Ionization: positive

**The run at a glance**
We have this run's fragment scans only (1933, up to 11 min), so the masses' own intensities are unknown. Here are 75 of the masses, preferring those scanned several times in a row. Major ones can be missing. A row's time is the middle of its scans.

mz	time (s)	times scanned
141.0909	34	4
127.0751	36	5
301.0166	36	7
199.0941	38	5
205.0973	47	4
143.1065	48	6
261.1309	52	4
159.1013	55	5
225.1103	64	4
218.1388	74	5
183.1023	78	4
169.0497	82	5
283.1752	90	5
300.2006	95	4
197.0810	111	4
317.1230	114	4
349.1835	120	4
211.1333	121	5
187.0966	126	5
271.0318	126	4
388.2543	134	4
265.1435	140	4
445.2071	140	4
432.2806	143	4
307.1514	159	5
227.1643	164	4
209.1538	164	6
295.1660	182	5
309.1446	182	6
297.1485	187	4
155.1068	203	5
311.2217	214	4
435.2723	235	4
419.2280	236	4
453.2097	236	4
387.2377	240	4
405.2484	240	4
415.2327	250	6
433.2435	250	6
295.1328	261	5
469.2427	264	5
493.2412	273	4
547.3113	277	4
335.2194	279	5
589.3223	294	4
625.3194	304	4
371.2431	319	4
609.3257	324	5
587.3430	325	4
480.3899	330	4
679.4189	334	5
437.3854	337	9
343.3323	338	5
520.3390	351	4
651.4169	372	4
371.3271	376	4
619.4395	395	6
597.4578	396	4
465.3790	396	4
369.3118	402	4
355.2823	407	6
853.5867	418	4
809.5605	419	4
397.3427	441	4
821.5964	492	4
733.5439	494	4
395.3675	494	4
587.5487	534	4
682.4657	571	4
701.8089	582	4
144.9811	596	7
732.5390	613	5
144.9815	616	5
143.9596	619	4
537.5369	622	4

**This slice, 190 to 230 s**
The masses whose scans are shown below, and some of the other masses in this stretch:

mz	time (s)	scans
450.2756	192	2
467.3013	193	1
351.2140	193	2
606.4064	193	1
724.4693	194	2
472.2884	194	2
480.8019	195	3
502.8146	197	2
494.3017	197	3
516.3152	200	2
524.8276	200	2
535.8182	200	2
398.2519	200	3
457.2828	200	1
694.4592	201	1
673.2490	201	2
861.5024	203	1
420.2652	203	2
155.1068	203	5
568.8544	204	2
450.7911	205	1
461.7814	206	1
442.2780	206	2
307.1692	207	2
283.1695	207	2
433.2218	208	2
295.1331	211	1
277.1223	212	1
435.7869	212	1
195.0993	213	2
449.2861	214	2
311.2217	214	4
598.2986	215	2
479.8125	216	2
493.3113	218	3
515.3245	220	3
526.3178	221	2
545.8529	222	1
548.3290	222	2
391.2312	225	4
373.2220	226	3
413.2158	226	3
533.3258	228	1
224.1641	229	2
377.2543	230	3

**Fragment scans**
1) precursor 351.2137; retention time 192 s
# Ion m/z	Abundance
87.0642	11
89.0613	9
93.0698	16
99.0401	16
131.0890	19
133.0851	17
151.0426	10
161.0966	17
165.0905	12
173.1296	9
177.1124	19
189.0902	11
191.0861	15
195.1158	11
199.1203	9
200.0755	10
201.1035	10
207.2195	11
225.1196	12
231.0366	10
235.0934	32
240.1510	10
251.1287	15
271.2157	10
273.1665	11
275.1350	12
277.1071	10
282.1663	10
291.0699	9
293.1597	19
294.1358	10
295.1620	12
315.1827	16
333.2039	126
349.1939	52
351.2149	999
Tentative composition C18H32NaO5+.
Ranked candidates for C18H32O5 [M+Na]+:
  10% CCCCCC1CCCCCC(O)CC(O)C(O)C=CC(=O)O1
  90% other
Peak assignments:
  93.0698 C7H9+
  161.0966 C11H13O+
  165.0905 C10H13O2+
  189.0902 C12H13O2+
  195.1158 C15H15+
  235.0934 C11H16NaO4+ (C7H16O lost)
  273.1665 C12H26NaO5+ (C6H6 lost)
  333.2039 C18H30NaO4+ (H2O lost)
  351.2149 precursor

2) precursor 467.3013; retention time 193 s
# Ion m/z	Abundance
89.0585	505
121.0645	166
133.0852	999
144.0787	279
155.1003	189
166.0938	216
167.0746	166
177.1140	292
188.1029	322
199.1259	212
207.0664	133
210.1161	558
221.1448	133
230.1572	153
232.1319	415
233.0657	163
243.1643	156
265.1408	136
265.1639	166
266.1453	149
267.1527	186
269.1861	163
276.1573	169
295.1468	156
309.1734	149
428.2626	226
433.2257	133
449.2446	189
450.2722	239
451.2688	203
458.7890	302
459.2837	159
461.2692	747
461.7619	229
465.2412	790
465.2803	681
Tentative composition C26H43O7+. This scan alone may not settle the call.

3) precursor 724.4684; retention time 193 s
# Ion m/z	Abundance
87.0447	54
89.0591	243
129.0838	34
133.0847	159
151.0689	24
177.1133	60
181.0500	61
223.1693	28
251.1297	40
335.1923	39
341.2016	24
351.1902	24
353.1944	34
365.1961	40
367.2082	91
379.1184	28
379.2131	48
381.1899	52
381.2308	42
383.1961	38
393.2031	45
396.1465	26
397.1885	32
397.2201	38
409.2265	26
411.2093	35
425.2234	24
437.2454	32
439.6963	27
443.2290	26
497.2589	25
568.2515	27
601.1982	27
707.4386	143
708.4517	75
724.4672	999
By mass alone: 89.0591 C4H9O2+, 87.0447 C4H7O2+.

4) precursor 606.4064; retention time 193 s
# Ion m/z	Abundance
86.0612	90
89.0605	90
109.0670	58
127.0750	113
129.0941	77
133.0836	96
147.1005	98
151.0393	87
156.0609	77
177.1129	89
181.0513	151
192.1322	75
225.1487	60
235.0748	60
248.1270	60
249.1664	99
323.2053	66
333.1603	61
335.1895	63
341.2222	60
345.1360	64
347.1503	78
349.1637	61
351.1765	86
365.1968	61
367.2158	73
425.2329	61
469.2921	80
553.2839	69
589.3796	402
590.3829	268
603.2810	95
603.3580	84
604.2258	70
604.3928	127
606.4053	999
Tentative composition C27H60NO13+. This scan alone may not settle the call.

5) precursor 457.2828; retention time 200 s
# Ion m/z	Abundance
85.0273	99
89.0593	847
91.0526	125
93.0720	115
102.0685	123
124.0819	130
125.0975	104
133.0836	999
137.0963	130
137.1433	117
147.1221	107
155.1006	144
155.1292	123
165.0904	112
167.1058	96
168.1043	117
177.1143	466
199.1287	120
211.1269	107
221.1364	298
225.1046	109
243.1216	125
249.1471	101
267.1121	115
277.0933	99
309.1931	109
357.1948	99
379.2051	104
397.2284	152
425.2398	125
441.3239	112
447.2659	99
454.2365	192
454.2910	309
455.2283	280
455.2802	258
Tentative composition C21H45O8S+. Much of the strong signal is not assigned to this ion.

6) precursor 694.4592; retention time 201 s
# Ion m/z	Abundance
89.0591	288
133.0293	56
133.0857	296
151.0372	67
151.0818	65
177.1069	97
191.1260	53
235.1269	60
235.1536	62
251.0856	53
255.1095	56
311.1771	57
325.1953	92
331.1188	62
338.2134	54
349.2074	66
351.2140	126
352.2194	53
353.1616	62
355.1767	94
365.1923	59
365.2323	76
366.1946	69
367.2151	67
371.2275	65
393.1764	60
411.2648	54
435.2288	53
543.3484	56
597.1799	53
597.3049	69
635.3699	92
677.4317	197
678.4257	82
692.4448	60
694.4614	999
Neutral losses: NH3 to 677.4317. By mass alone: 89.0591 C4H9O2+.

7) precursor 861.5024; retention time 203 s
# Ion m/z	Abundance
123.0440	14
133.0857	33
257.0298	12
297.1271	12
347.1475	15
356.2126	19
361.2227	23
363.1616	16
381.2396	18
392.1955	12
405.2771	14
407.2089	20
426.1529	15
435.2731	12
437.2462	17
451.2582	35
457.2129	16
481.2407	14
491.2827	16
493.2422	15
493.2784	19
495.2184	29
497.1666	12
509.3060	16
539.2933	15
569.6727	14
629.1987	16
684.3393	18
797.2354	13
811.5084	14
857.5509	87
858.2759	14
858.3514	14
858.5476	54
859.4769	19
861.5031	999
By mass alone: 123.0440 C7H7O2+.

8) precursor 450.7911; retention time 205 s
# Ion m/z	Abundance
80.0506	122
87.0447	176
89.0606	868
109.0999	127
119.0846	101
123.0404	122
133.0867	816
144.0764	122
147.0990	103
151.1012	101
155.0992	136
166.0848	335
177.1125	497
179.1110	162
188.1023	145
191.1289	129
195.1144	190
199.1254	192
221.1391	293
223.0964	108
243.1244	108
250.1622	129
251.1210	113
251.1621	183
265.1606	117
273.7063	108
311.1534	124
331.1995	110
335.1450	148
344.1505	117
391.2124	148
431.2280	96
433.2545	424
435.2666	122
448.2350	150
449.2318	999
By mass alone: 144.0764 C5H10N3O2+, 87.0447 C4H7O2+.

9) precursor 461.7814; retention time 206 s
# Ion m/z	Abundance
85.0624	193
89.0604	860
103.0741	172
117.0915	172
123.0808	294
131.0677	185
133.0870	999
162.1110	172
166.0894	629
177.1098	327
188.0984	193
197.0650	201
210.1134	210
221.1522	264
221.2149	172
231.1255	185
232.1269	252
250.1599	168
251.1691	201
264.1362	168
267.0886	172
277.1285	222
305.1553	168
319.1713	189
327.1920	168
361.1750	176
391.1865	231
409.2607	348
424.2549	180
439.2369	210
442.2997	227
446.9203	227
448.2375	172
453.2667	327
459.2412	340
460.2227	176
By mass alone: 123.0808 C8H11O+, 117.0915 C6H13O2+.

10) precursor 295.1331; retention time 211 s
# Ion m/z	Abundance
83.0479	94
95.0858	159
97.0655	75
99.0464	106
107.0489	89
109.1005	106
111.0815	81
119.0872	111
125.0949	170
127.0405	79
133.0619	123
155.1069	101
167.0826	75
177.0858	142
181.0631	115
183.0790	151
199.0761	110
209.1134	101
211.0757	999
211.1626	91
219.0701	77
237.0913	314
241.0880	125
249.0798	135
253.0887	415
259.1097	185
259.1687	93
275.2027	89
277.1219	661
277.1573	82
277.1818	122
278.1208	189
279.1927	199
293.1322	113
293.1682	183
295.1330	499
C19H19O3+; most likely C19H18O3 as [M+H]+. No structure assigned.

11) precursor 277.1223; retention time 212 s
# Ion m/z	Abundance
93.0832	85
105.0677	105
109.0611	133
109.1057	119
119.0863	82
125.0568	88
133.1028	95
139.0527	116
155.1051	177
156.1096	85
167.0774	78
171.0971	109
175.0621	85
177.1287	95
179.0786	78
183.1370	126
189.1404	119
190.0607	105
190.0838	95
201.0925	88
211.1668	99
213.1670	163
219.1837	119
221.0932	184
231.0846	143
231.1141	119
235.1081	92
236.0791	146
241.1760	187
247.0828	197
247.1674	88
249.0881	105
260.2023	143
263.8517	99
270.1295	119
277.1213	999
Tentative composition C19H17O2+. This scan alone may not settle the call. Much of the strong signal is not assigned to this ion.

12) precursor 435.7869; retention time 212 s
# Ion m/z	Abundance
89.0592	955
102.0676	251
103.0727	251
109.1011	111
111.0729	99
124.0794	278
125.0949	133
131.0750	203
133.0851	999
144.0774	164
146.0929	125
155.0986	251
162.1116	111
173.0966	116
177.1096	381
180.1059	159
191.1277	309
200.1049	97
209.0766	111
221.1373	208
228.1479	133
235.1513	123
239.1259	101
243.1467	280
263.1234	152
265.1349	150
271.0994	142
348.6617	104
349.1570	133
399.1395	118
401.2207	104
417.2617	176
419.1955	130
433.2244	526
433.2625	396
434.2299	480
By mass alone: 109.1011 C8H13+, 89.0592 C4H9O2+.

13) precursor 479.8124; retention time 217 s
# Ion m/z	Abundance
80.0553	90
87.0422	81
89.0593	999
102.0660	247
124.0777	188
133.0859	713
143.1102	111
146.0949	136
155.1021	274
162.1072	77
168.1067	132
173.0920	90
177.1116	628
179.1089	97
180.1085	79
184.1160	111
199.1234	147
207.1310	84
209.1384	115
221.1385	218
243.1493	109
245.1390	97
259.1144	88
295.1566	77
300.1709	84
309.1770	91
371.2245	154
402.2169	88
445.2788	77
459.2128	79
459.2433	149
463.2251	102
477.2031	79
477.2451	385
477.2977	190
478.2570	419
By mass alone: 173.0920 C7H13N2O3+, 102.0660 C3H8N3O+, 89.0593 C4H9O2+.

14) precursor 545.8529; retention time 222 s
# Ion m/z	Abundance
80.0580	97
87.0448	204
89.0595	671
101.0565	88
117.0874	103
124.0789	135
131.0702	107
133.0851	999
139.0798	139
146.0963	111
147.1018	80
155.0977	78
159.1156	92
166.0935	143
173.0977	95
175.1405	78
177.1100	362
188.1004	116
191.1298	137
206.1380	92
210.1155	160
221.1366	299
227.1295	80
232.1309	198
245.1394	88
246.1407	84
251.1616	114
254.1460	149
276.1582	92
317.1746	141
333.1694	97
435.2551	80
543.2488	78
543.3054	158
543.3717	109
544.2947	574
By mass alone: 147.1018 C7H15O3+, 146.0963 C10H12N+, 131.0702 C6H11O3+, 89.0595 C4H9O2+.

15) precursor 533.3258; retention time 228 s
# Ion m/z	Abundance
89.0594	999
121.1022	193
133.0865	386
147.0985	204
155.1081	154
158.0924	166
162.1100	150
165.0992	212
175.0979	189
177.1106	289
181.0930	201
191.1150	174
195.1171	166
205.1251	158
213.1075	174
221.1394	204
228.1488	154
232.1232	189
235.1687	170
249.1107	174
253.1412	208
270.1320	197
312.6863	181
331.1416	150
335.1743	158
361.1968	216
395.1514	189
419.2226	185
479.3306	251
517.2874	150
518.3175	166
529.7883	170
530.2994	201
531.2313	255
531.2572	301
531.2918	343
By mass alone: 158.0924 C6H12N3O2+, 89.0594 C4H9O2+.

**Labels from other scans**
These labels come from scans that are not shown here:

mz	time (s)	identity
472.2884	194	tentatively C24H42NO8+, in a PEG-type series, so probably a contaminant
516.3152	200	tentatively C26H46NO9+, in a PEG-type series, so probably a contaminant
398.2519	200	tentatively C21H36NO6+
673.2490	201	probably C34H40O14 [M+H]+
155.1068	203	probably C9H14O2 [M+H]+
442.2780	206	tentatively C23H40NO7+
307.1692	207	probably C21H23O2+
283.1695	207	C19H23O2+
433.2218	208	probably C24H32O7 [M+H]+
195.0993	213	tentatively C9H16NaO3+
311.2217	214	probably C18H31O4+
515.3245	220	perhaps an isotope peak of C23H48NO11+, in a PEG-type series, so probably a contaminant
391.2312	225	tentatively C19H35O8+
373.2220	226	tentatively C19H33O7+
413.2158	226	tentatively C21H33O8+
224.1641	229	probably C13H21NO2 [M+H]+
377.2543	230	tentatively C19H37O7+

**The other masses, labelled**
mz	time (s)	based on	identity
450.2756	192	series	likely an ethoxylated polymer, in a series 44.026 Da apart in neutral mass
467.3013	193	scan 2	tentatively C26H43O7+
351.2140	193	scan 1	tentatively C18H32NaO5+
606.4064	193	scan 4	tentatively C27H60NO13+
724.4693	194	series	likely an ethoxylated polymer, in a series 44.026 Da apart in neutral mass
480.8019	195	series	likely an ethoxylated polymer, in a series 44.026 Da apart in neutral mass
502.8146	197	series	likely an ethoxylated polymer, in a series 44.026 Da apart in neutral mass
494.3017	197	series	likely an ethoxylated polymer, in a series 44.026 Da apart in neutral mass
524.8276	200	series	likely an ethoxylated polymer, in a series 44.026 Da apart in neutral mass
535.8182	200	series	likely an ethoxylated polymer, in a series 44.026 Da apart in neutral mass
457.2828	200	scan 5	tentatively C21H45O8S+ (the spectrum may be mixed)
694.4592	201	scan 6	unknown
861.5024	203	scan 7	unknown
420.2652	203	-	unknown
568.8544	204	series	likely an ethoxylated polymer, in a series 44.026 Da apart in neutral mass
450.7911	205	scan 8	unknown
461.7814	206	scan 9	unknown
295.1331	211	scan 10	probably C19H18O3 [M+H]+
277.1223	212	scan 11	tentatively C19H17O2+ (the spectrum may be mixed)
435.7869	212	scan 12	unknown
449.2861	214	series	likely an ethoxylated polymer, in a series 44.026 Da apart in neutral mass
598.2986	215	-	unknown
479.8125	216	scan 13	unknown
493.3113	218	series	likely an ethoxylated polymer, in a series 44.026 Da apart in neutral mass
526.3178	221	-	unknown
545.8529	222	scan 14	unknown
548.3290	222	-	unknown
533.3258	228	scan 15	unknown